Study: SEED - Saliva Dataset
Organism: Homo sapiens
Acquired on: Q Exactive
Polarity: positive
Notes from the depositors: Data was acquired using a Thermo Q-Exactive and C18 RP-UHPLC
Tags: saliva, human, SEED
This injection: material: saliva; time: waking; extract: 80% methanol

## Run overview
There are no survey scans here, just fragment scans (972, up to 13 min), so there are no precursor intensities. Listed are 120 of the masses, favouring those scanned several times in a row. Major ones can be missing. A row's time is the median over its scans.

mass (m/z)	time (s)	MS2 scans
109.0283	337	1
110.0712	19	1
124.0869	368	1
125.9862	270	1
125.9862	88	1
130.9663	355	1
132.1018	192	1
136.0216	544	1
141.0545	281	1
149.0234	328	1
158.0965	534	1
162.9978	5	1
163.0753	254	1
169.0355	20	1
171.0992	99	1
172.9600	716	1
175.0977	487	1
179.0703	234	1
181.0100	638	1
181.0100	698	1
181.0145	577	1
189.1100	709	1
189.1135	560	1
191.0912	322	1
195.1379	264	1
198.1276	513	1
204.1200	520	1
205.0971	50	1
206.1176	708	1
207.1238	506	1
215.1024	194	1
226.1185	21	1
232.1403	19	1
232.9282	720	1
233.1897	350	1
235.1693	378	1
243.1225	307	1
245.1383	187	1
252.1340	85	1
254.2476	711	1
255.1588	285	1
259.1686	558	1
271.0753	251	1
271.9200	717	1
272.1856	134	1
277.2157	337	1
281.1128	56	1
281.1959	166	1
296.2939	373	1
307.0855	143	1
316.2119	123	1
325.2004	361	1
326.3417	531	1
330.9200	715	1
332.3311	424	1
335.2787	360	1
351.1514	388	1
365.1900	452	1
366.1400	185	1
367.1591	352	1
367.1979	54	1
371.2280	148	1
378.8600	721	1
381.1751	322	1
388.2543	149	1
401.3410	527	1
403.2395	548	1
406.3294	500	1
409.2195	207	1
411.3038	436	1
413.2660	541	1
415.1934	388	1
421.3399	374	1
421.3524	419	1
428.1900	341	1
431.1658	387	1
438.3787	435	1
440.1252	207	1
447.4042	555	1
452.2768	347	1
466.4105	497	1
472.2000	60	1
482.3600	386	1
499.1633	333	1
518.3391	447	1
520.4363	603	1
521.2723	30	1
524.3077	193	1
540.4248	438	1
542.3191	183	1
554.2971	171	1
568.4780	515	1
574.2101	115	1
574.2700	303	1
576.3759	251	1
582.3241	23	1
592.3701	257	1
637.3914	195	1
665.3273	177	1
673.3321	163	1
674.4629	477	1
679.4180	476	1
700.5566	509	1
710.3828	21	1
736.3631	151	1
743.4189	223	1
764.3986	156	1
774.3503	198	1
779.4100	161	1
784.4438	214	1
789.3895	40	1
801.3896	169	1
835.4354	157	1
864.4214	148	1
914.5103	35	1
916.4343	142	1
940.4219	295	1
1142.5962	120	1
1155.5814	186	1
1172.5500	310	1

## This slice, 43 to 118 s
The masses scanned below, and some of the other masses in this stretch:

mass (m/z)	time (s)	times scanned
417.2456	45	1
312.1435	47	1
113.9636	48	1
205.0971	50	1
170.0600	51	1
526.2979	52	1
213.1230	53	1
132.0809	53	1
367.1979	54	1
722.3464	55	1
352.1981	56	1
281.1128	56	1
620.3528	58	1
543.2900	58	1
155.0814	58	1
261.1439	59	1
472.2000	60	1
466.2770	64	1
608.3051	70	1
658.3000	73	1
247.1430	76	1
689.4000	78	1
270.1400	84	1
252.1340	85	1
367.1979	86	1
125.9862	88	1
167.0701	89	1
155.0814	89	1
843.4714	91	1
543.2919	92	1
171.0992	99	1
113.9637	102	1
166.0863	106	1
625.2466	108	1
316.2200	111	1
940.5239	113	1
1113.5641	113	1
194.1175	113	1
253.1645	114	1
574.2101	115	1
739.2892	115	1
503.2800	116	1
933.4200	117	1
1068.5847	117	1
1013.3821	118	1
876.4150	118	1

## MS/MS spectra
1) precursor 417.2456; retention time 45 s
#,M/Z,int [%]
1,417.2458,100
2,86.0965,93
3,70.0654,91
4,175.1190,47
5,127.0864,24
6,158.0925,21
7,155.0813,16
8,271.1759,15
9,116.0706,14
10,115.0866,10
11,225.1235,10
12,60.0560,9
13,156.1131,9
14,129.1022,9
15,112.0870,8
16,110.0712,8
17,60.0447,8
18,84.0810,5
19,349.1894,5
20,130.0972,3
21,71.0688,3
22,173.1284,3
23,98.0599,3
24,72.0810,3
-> Likely formula C17H32N6O6 ([M+H]+, ion C17H33N6O6+). Class: Polypeptides.
Fragment ions: 417.2458 = C17H33N6O6+ (precursor); 271.1759 = C12H23N4O3+; 225.1235 = C11H17N2O3+; 175.1190 = C6H15N4O2+; 158.0925 = C6H12N3O2+; 156.1131 = C7H14N3O+; 155.0813 = C7H11N2O2+; 129.1022 = C6H13N2O+; 127.0864 = C6H11N2O+; 116.0706 = C5H10NO2+; 115.0866 = C5H11N2O+; 112.0870 = C5H10N3+; 110.0712 = C5H8N3+; 86.0965 = C5H12N+; 84.0810 = C5H10N+; 70.0654 = C4H8N+; 60.0447 = C2H6NO+

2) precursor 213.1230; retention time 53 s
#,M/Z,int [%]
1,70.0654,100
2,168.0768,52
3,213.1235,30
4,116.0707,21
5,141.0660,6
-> Tentatively Pro-Pro, O=C(O)C1CCCN1C(=O)C1CCCN1 or a related isomer (C10H16N2O3, [M+H]+). Class: Carboxylic acids and derivatives.
Fragment ions: 213.1235 = C10H17N2O3+ (precursor); 141.0660 = C6H9N2O2+ loss of C4H8O; 116.0707 = C5H10NO2+ loss of C5H7NO; 70.0654 = C4H8N+

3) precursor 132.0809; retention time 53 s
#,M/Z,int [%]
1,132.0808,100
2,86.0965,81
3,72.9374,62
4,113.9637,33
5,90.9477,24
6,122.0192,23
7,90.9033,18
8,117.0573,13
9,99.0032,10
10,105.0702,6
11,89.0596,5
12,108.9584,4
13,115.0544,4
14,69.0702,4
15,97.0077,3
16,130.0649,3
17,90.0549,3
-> Ion formula probably C9H10N+. Some main peaks are unassigned, so the spectrum may be mixed.

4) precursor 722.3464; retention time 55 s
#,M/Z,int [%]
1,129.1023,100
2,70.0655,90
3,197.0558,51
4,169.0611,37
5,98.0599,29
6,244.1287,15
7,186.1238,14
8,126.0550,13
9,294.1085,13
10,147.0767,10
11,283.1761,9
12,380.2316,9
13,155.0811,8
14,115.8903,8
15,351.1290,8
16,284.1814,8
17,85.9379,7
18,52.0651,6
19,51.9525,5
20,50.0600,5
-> Low-mass fragments fit 169.0611 C7H9N2O3+, 147.0767 C5H11N2O3+, 129.1023 C6H13N2O+, 126.0550 C6H8NO2+, 98.0599 C5H8NO+, 70.0655 C4H8N+. Formula: undetermined. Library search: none.

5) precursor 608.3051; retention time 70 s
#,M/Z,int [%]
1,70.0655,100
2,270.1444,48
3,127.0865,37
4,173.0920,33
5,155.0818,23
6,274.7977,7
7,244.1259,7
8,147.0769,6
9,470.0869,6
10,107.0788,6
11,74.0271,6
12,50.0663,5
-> Likely formula C27H41N7O9 ([M+H]+, ion C27H42N7O9+). Class: Polypeptides.
Fragment ions: 270.1444 = C12H20N3O4+; 244.1259 = C5H18N5O6+; 173.0920 = C7H13N2O3+; 155.0818 = C7H11N2O2+; 147.0769 = C5H11N2O3+; 127.0865 = C6H11N2O+; 70.0655 = C4H8N+

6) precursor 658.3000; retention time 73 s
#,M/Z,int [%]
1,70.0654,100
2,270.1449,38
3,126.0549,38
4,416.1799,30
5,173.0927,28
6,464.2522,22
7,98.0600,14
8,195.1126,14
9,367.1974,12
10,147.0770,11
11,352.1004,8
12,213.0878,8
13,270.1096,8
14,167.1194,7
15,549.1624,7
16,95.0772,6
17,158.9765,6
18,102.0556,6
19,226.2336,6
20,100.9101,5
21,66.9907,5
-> Low-mass fragments fit 173.0927 C7H13N2O3+, 147.0770 C5H11N2O3+, 126.0549 C6H8NO2+, 102.0556 C4H8NO2+, 98.0600 C5H8NO+, 70.0654 C4H8N+. Formula: undetermined. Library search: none.

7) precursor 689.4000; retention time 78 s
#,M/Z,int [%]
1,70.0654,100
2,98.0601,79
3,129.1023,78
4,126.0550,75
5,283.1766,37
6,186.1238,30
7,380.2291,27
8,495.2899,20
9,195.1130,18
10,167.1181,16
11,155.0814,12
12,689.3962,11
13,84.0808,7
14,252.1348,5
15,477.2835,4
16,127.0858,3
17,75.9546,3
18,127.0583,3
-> Low-mass fragments fit 167.1181 C9H15N2O+, 155.0814 C7H11N2O2+, 129.1023 C6H13N2O+, 126.0550 C6H8NO2+, 98.0601 C5H8NO+, 84.0808 C5H10N+, 70.0654 C4H8N+. Formula: undetermined. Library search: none.

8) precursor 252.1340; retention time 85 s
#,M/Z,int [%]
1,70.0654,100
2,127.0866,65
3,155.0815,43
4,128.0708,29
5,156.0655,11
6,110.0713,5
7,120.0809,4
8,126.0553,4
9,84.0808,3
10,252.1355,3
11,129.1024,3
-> Ion formula probably C12H18N3O3+.
Fragment ions: 252.1355 = C12H18N3O3+ (precursor); 156.0655 = C7H10NO3+ loss of C5H8N2; 155.0815 = C7H11N2O2+ loss of C5H7NO; 128.0708 = C6H10NO2+; 127.0866 = C6H11N2O+; 110.0713 = C5H8N3+; 70.0654 = C4H8N+

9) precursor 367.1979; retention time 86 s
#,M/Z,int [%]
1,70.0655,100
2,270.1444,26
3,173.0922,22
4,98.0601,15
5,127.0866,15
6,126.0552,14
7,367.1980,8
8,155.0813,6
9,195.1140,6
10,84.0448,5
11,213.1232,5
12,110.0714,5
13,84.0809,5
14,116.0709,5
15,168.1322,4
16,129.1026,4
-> Likely formula C17H26N4O5 ([M+H]+, ion C17H27N4O5+). Class: Polypeptides.
Fragment ions: 367.1980 = C17H27N4O5+ (precursor); 270.1444 = C12H20N3O4+ loss of C5H7NO; 213.1232 = C10H17N2O3+; 173.0922 = C7H13N2O3+; 155.0813 = C7H11N2O2+; 127.0866 = C6H11N2O+; 126.0552 = C6H8NO2+; 116.0709 = C5H10NO2+; 110.0714 = C5H8N3+; 98.0601 = C5H8NO+; 84.0809 = C5H10N+; 84.0448 = C4H6NO+; 70.0655 = C4H8N+
Structure candidates for C17H26N4O5 [M+H]+, most likely first: 9% O=C(O)CNC(=O)C1CCCN1C(=O)C1CCCN1C(=O)C1CCCN1 (in silico); 7% O=C(O)C1CCCN1C(=O)CNC(=O)C1CCCN1C(=O)C1CCCN1 (in silico); 84% none of these

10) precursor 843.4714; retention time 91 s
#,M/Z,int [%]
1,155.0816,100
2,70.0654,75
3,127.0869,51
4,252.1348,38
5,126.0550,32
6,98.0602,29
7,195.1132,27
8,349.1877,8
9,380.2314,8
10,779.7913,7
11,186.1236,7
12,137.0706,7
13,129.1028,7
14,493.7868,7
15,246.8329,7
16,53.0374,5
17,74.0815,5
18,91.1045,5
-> Low-mass fragments fit 155.0816 C7H11N2O2+, 137.0706 C7H9N2O+, 129.1028 C6H13N2O+, 127.0869 C6H11N2O+, 126.0550 C6H8NO2+, 98.0602 C5H8NO+, 70.0654 C4H8N+. Formula: undetermined. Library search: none.

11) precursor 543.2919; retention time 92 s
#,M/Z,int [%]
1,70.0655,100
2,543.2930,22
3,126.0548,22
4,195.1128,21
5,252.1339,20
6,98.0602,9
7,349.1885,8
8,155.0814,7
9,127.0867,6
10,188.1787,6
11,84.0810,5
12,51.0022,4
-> Ion formula probably C27H39N6O6+. Another ion of the same compound would help confirm this.
Fragment ions: 543.2930 = C27H39N6O6+ (precursor); 252.1339 = C12H18N3O3+; 195.1128 = C10H15N2O2+; 155.0814 = C7H11N2O2+; 127.0867 = C6H11N2O+; 126.0548 = C6H8NO2+; 98.0602 = C5H8NO+; 84.0810 = C5H10N+; 70.0655 = C4H8N+

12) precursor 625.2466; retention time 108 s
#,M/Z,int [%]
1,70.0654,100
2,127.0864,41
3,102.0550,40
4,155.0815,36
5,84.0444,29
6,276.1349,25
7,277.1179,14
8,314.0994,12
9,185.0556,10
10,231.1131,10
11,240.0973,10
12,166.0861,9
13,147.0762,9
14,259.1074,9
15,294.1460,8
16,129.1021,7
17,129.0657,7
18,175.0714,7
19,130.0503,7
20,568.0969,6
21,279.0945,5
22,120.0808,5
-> Low-mass fragments fit 155.0815 C7H11N2O2+, 147.0762 C5H11N2O3+, 130.0503 C5H8NO3+, 129.1021 C6H13N2O+, 129.0657 C5H9N2O2+, 127.0864 C6H11N2O+, 120.0808 C8H10N+, 102.0550 C4H8NO2+, 84.0444 C4H6NO+, 70.0654 C4H8N+. Tentative formulas, best first: C26H37N6O12+, score 0.13. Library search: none.

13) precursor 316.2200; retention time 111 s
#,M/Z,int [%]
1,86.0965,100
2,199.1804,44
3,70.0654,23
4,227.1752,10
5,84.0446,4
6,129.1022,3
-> Low-mass fragments fit 86.0965 C5H12N+, 70.0654 C4H8N+. Formula: undetermined. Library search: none.

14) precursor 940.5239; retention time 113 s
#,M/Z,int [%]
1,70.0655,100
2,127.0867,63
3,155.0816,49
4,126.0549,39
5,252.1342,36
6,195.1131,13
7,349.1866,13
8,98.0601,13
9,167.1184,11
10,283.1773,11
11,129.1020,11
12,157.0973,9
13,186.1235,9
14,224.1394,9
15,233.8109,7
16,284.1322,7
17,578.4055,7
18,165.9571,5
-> Low-mass fragments fit 167.1184 C9H15N2O+, 157.0973 C7H13N2O2+, 155.0816 C7H11N2O2+, 129.1020 C6H13N2O+, 127.0867 C6H11N2O+, 126.0549 C6H8NO2+, 98.0601 C5H8NO+, 70.0655 C4H8N+. Formula: undetermined. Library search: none.

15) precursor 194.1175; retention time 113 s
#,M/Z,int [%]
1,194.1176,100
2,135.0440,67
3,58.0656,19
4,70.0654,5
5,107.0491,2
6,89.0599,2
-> [M]+ of C11H16NO2; best candidate, uncertain: (4-carboxyphenyl)methyl-trimethylazanium, C[N+](C)(C)Cc1ccc(C(=O)O)cc1.
Fragment ions: 194.1176 = C11H16NO2+ (precursor); 135.0440 = C8H7O2+ loss of C3H9N; 70.0654 = C4H8N+; 58.0656 = C3H8N+
Structure candidates for C11H16NO2 [M]+, most likely first: 57% (4-carboxyphenyl)methyl-trimethylazanium, C[N+](C)(C)Cc1ccc(C(=O)O)cc1; 6% (3-carboxyphenyl)methyl-trimethylazanium, C[N+](C)(C)Cc1cccc(C(=O)O)c1; 37% none of these

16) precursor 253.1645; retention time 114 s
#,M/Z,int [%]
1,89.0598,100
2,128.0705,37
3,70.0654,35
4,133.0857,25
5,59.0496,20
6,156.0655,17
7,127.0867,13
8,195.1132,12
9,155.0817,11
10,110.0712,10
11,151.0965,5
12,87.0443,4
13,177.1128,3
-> Low-mass fragments fit 155.0817 C7H11N2O2+, 133.0857 C6H13O3+, 128.0705 C6H10NO2+, 127.0867 C6H11N2O+, 110.0712 C5H8N3+, 89.0598 C4H9O2+, 70.0654 C4H8N+, 59.0496 C3H7O+. Formula: undetermined. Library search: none.

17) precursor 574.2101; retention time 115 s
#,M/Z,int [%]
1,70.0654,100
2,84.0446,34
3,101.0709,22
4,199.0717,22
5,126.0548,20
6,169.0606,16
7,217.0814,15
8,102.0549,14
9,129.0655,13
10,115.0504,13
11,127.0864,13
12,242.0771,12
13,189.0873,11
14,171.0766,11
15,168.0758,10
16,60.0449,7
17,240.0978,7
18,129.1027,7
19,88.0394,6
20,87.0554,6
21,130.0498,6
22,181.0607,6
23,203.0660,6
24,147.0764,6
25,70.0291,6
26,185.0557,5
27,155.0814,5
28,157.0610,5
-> Low-mass fragments fit 171.0766 C7H11N2O3+, 169.0606 C7H9N2O3+, 157.0610 C6H9N2O3+, 155.0814 C7H11N2O2+, 147.0764 C5H11N2O3+, 130.0498 C5H8NO3+, 129.1027 C6H13N2O+, 129.0655 C5H9N2O2+, 127.0864 C6H11N2O+, 126.0548 C6H8NO2+, 115.0504 C4H7N2O2+, 102.0549 C4H8NO2+, 101.0709 C4H9N2O+, 88.0394 C3H6NO2+, 87.0554 C3H7N2O+, 84.0446 C4H6NO+, 70.0654 C4H8N+, 70.0291 C3H4NO+, 60.0449 C2H6NO+. Tentative formulas, best first: C21H32N7O12+, score 0.15. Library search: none.

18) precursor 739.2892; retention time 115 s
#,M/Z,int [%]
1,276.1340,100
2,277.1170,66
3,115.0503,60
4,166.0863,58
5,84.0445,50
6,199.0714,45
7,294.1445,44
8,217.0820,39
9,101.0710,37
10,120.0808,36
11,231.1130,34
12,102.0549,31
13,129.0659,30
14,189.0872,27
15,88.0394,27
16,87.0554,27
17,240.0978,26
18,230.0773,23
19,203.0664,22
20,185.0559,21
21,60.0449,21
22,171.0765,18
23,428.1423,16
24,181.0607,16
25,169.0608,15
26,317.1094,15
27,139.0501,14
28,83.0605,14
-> Likely formula C30H42N8O14 ([M+H]+, ion C30H43N8O14+).
Fragment ions: 428.1423 = C16H22N5O9+; 294.1445 = C14H20N3O4+; 277.1170 = C12H15N5O3+•; 276.1340 = C14H18N3O3+; 240.0978 = C10H14N3O4+; 231.1130 = C13H15N2O2+; 230.0773 = C8H12N3O5+; 217.0820 = C8H13N2O5+; 203.0664 = C7H11N2O5+; 199.0714 = C8H11N2O4+; 189.0872 = C7H13N2O4+; 185.0559 = C7H9N2O4+; 181.0607 = C8H9N2O3+; 171.0765 = C7H11N2O3+; 169.0608 = C7H9N2O3+; 166.0863 = C9H12NO2+; 139.0501 = C6H7N2O2+; 129.0659 = C5H9N2O2+; 120.0808 = C8H10N+; 115.0503 = C4H7N2O2+; 102.0549 = C4H8NO2+; 101.0710 = C4H9N2O+; 88.0394 = C3H6NO2+; 87.0554 = C3H7N2O+; 84.0445 = C4H6NO+; 83.0605 = C4H7N2+; 60.0449 = C2H6NO+

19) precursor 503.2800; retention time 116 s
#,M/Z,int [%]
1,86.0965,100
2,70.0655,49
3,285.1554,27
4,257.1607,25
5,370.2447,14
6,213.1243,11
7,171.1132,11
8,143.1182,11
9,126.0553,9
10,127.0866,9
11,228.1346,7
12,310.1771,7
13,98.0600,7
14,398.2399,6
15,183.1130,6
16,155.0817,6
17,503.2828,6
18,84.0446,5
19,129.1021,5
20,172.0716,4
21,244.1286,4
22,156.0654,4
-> Likely formula C21H38N6O8 ([M+H]+, ion C21H39N6O8+). Class: Polypeptides.
Fragment ions: 503.2828 = C21H39N6O8+ (precursor); 398.2399 = C18H32N5O5+; 310.1771 = C15H24N3O4+; 257.1607 = C11H21N4O3+; 228.1346 = C10H18N3O3+; 213.1243 = C10H17N2O3+; 183.1130 = C9H15N2O2+; 171.1132 = C8H15N2O2+; 155.0817 = C7H11N2O2+; 143.1182 = C7H15N2O+; 129.1021 = C6H13N2O+; 127.0866 = C6H11N2O+; 126.0553 = C6H8NO2+; 98.0600 = C5H8NO+; 86.0965 = C5H12N+; 84.0446 = C4H6NO+; 70.0655 = C4H8N+

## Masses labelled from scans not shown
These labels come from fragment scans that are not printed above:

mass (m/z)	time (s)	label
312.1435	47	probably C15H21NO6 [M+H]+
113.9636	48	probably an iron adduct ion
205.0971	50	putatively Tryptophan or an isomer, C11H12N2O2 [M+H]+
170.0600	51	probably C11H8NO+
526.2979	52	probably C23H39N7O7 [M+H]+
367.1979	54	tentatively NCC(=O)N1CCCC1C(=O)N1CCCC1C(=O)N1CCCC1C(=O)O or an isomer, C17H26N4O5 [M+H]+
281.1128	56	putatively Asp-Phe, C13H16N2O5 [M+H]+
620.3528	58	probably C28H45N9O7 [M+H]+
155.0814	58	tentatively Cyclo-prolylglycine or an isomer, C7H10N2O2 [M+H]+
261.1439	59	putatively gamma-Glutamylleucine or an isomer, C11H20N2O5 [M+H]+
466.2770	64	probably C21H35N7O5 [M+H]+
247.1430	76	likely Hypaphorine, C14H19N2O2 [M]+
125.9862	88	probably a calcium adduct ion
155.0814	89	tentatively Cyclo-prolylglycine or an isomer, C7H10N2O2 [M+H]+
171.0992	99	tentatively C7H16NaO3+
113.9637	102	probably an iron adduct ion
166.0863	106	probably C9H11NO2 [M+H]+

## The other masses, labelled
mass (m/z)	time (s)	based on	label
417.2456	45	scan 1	probably C17H32N6O6 [M+H]+
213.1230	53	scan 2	tentatively Pro-Pro or an isomer, C10H16N2O3 [M+H]+
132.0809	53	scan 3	tentatively C9H10N+ (the spectrum may be mixed)
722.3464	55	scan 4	unknown
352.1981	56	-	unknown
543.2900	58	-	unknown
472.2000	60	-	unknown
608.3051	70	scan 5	probably C27H41N7O9 [M+H]+
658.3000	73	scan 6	unknown
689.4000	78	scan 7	unknown
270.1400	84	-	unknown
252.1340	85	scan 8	tentatively C12H18N3O3+
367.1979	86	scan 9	probably C17H26N4O5 [M+H]+
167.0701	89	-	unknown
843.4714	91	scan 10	unknown
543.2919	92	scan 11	tentatively C27H39N6O6+
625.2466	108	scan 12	unknown
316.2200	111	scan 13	unknown
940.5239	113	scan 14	unknown
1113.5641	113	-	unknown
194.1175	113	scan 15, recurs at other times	tentatively (4-carboxyphenyl)methyl-trimethylazanium, C11H16NO2 [M]+, usually a lab contaminant (perhaps background, or a peak's tail)
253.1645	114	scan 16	unknown
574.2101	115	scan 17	unknown
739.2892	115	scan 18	probably C30H42N8O14 [M+H]+
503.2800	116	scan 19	probably C21H38N6O8 [M+H]+
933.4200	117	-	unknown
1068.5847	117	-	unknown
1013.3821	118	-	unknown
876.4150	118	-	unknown